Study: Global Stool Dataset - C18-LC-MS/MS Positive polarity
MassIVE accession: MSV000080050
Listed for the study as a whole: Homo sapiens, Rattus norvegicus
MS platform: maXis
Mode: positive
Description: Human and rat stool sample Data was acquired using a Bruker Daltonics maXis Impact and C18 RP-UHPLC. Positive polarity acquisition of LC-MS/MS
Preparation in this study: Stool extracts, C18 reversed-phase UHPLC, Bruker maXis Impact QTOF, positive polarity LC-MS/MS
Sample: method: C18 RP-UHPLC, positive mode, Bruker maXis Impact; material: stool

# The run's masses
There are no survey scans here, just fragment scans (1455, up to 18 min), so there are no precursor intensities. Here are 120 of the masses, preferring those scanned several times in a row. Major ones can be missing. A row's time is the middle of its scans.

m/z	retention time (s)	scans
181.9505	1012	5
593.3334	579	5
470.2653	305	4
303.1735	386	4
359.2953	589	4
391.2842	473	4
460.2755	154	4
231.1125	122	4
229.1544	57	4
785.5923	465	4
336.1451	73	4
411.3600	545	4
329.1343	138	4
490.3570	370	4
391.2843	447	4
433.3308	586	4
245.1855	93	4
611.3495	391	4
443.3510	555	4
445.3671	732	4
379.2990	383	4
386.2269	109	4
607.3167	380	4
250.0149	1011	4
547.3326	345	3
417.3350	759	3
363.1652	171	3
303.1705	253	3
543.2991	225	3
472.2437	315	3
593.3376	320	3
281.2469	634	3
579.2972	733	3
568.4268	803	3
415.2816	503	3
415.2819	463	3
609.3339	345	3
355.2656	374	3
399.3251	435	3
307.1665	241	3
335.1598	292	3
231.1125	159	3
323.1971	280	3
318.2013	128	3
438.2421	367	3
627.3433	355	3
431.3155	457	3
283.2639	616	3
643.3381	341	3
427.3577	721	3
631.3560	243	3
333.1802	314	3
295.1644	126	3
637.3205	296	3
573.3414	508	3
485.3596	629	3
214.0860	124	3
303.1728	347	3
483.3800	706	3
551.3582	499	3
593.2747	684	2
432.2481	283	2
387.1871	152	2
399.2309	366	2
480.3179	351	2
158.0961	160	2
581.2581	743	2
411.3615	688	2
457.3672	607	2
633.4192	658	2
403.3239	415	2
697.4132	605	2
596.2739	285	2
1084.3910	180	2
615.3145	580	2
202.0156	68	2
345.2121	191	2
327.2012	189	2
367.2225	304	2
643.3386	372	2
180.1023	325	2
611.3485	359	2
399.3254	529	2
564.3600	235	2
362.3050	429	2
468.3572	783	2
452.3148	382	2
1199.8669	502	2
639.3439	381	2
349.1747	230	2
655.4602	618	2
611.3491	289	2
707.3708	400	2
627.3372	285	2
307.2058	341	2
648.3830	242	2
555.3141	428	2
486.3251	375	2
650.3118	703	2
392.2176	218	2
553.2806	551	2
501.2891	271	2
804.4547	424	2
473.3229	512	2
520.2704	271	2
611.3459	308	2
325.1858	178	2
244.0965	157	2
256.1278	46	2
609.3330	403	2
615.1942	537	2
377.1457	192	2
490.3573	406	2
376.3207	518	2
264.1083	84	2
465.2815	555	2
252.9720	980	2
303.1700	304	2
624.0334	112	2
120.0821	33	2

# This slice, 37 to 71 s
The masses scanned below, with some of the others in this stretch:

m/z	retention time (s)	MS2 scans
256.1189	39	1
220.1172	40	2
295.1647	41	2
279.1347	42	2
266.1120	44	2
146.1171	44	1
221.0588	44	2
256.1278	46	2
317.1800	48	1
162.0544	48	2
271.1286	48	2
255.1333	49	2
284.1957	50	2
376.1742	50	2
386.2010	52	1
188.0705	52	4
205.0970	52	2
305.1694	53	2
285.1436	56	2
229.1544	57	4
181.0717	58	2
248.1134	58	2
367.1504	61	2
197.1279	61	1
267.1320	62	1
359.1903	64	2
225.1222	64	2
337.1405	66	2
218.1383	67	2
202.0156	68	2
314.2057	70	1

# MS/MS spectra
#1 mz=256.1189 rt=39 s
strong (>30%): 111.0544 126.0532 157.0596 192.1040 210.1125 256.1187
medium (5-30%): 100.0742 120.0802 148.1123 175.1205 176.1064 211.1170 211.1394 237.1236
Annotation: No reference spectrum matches. No confident formula. Mass differences fit CH2O2 to 210.1125. Low-mass fragments fit 148.1123 C10H14N+, 120.0802 C8H10N+. Possible markers: 120.0802 (phenylalanine immonium).

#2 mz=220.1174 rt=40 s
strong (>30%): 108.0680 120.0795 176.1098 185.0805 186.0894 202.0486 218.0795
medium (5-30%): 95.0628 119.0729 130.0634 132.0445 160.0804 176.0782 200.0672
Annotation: Best ion formula, uncertain: C9H18NO5+. This scan alone may not settle the call.

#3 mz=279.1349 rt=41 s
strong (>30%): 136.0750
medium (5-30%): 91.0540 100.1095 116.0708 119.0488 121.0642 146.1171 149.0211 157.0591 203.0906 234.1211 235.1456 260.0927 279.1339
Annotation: C14H19N2O4+; most likely C14H18N2O4 as [M+H]+. No structure assigned. This scan alone may not settle the call.

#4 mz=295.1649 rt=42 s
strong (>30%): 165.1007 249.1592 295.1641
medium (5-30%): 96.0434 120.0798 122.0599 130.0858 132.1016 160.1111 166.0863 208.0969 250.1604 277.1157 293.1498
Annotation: Fragments: 249.1592 C14H21N2O2+, 130.0858 C6H12NO2+, 96.0434 C5H6NO+. C15H23N2O4+; most likely C15H22N2O4 as [M+H]+. No structure assigned.

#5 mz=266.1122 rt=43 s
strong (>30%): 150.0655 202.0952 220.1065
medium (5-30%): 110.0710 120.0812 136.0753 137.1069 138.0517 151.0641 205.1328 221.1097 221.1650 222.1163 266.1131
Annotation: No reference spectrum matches. No confident formula. Mass differences fit CH2O2 to 220.1065, CH2O2 + H2O to 202.0952. Low-mass fragments fit 137.1069 C8H13N2+, 136.0753 C8H10NO+, 110.0710 C5H8N3+.

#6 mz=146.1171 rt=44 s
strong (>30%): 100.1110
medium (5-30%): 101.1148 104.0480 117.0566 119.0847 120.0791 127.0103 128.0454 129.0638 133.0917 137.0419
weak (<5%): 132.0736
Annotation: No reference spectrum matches. No confident formula. Mass differences fit CH2O2 to 100.1110.

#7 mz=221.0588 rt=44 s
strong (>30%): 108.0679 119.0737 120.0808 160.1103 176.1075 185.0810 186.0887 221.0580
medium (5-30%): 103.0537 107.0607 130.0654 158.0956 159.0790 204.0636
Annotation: Fragments: 185.0810 C10H9N4+, 120.0808 C8H10N+. Best ion formula, uncertain: C10H10ClN4+.
Chance of each structure for C10H9ClN4 [M+H]+:
Cc1cc2cc3n(c2nn1)N=C(Cl)CC3: 14%
something else: 86%

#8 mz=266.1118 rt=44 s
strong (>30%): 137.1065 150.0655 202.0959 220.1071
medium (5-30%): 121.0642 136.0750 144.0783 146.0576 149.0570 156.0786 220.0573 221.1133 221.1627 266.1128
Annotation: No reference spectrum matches. No confident formula. Mass differences fit CH2O2 to 220.1071, CH2O2 + H2O to 202.0959. Low-mass fragments fit 137.1065 C8H13N2+, 136.0750 C8H10NO+, 121.0642 C8H9O+.

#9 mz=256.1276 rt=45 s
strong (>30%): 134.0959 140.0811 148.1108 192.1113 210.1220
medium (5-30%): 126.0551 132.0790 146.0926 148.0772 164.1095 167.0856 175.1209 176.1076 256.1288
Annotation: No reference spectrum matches. No confident formula. Mass differences fit CH2O2 to 210.1220, CH2O2 + H2O to 192.1113. Low-mass fragments fit 140.0811 C6H10N3O+, 126.0551 C6H8NO2+.

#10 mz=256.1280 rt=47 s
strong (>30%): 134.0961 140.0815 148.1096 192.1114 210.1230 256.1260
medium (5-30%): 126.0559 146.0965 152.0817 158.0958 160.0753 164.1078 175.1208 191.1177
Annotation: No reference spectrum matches. No confident formula. Mass differences fit CH2O2 to 210.1230, CH2O2 + H2O to 192.1114. Low-mass fragments fit 152.0817 C7H10N3O+, 140.0815 C6H10N3O+.

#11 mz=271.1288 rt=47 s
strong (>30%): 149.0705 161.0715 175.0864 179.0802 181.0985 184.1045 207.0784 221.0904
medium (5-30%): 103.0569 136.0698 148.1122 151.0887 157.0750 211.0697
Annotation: Best ion formula, uncertain: C12H19N2O5+. Another ion of the same compound would help confirm this.

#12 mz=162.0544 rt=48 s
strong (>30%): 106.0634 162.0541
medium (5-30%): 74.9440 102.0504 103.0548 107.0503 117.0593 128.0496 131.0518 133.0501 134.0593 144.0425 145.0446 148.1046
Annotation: Best ion formula, uncertain: C9H8NO2+. This scan alone may not settle the call.

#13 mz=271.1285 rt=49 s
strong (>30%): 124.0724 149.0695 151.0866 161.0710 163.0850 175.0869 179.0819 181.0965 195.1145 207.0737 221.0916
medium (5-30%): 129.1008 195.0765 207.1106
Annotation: Assigned ions: 221.0916 C11H13N2O3+, 175.0869 C10H11N2O+, 161.0710 C9H9N2O+. Best ion formula, uncertain: C12H19N2O5+.

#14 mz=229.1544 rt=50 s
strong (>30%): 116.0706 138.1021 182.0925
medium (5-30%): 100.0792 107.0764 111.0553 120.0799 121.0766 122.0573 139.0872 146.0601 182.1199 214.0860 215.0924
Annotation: C11H21N2O3+; most likely C11H20N2O3 as [M+H]+. No structure assigned. This scan alone may not settle the call.

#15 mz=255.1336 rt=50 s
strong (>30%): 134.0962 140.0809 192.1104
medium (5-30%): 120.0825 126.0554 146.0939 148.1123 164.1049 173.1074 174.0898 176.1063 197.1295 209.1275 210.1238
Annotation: Best ion formula, uncertain: C12H19N2O4+. This scan alone may not settle the call.

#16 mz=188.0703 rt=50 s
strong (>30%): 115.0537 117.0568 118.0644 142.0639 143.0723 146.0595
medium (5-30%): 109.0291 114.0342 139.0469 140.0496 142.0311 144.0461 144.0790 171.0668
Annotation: Peaks explained: 146.0595 C9H8NO+, 118.0644 C8H8N+, 115.0537 C9H7+. Ion formula C11H10NO2+; adduct and structure open.

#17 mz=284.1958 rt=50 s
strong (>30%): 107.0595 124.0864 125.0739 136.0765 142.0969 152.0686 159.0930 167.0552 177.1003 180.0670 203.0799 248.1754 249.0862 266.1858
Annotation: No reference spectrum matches. No confident formula. Mass differences fit H2O to 266.1858, 2 H2O to 248.1754. Low-mass fragments fit 142.0969 C6H12N3O+, 124.0864 C6H10N3+.

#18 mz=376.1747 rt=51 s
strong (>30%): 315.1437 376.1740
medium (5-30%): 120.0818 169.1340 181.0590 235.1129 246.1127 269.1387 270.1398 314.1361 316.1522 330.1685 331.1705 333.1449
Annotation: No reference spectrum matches. No confident formula. Mass differences fit CH2O2 to 330.1685, C2H4O2 to 316.1522.

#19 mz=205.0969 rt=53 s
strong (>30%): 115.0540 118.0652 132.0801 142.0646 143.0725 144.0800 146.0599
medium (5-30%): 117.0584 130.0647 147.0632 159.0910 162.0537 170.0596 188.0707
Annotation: Peaks explained: 146.0599 C9H8NO+, 144.0800 C10H10N+, 118.0652 C8H8N+, 115.0540 C9H7+. Level 2: Tryptophan | C11H12N2O2 | [M+H]+ | NC(Cc1c[nH]c2ccccc12)C(=O)O

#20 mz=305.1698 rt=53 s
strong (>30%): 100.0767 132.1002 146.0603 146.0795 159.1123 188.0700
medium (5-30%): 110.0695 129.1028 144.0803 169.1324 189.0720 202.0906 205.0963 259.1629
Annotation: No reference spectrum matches. No confident formula. Mass differences fit CH2O2 to 259.1629, C6H10O4 to 159.1123. Low-mass fragments fit 159.1123 C7H15N2O2+.

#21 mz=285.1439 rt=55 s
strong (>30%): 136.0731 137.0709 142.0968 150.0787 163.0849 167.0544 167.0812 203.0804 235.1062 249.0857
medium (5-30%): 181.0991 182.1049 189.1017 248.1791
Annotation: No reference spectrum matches. No confident formula. Low-mass fragments fit 167.0812 C8H11N2O2+, 142.0968 C6H12N3O+, 137.0709 C7H9N2O+.

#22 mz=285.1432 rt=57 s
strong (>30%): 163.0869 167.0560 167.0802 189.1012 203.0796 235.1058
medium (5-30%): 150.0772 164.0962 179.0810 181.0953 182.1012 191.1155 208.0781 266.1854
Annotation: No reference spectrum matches. No confident formula. Low-mass fragments fit 150.0772 C6H8N5+.

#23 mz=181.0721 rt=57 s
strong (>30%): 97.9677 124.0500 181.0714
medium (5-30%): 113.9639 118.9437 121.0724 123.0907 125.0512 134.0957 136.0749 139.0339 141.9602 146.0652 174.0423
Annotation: C7H9N4O2+; most likely C7H8N4O2 as [M+H]+. No structure assigned. Some main peaks are unassigned, so the spectrum may be mixed.

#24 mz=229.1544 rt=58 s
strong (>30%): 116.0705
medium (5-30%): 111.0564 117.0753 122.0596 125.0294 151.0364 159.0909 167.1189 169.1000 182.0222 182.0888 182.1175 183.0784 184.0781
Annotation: Peaks explained: 182.1175 C10H16NO2+, 159.0909 C10H11N2+, 122.0596 C7H8NO+, 116.0705 C5H10NO2+. Best ion formula, uncertain: C11H21N2O3+.

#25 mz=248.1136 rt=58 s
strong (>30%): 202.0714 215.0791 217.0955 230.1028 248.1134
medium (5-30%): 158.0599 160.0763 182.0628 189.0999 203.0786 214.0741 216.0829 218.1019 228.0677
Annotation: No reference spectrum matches. Formula candidates: C11H22NOS2+, score 0.22. Mass differences fit H2O to 230.1028, CH2O to 218.1019, C2H6O to 202.0714.

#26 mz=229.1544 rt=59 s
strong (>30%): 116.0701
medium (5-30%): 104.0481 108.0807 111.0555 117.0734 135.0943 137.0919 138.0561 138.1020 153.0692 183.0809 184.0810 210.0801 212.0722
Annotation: Assigned product ions: 137.0919 C4H13N2O3+, 116.0701 C5H10NO2+, 111.0555 C5H7N2O+, 108.0807 C7H10N+. C11H21N2O3+; most likely C11H20N2O3 as [M+H]+. No structure assigned. Likely class: Carboxylic acids and derivatives.

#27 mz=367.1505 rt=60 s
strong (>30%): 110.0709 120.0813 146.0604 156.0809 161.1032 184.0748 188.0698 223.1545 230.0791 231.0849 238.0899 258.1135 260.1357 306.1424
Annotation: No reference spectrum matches. No confident formula. Low-mass fragments fit 156.0809 C11H10N+, 110.0709 C5H8N3+. Possible markers: 110.0709 (histidine immonium).

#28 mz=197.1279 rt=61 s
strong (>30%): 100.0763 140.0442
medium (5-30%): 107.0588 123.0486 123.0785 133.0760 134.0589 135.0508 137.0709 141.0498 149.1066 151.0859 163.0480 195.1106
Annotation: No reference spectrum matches. No confident formula. Mass differences fit C2H6O to 151.0859. Low-mass fragments fit 151.0859 C8H11N2O+, 149.1066 C9H13N2+, 137.0709 C7H9N2O+.

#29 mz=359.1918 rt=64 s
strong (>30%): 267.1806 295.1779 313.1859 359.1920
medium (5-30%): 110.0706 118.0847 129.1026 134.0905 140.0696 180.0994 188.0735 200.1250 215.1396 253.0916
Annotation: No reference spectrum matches. No confident formula. Mass differences fit CH2O2 to 313.1859. Low-mass fragments fit 110.0706 C5H8N3+. Possible markers: 110.0706 (histidine immonium).

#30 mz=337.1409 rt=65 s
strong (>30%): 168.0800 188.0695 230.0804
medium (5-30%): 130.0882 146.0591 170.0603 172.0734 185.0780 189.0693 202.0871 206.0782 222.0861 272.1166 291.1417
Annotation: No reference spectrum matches. No confident formula.

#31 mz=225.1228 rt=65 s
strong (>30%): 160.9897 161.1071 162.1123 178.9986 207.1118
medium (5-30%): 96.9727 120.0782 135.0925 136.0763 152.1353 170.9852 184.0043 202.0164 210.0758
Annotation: Assigned product ions: 207.1118 C11H15N2O2+, 161.1071 C10H13N2+, 136.0763 C8H10NO+. Best ion formula, uncertain: C11H17N2O3+.

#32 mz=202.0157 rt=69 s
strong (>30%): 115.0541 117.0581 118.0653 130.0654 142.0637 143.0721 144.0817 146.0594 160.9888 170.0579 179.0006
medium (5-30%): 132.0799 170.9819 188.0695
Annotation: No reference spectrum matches. No confident formula.

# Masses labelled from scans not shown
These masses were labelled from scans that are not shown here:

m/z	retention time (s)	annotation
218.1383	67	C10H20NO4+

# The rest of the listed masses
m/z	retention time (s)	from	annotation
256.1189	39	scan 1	unlabelled
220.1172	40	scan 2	tentatively C9H18NO5+
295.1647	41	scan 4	probably C15H22N2O4 [M+H]+
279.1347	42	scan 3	probably C14H18N2O4 [M+H]+
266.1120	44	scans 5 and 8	unlabelled
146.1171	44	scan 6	unlabelled
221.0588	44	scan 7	tentatively C10H10ClN4+
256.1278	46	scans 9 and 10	unlabelled
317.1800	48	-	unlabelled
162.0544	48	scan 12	tentatively C9H8NO2+
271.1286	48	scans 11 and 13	tentatively C12H19N2O5+
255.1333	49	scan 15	tentatively C12H19N2O4+
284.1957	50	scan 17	unlabelled
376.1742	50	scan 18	unlabelled
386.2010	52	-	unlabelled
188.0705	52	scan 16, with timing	probably [M+H-NH3]+ of the molecule that gives 205.0970 (putatively Tryptophan)
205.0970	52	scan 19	putatively Tryptophan, C11H12N2O2 [M+H]+
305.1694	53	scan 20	unlabelled
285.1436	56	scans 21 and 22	unlabelled
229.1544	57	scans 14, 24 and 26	probably C11H20N2O3 [M+H]+
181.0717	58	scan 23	probably C7H8N4O2 [M+H]+ (the spectrum may be mixed)
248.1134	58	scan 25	unlabelled
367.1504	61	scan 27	unlabelled
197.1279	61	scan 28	unlabelled
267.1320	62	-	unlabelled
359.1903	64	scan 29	unlabelled
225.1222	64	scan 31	tentatively C11H17N2O3+
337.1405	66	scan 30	unlabelled
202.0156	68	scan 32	unlabelled
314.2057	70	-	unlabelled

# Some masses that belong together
- At 52 s, 2 masses probably come from one molecule, putatively Tryptophan (C11H12N2O2): 205.0970 [M+H]+ and 188.0705 [M+H-NH3]+.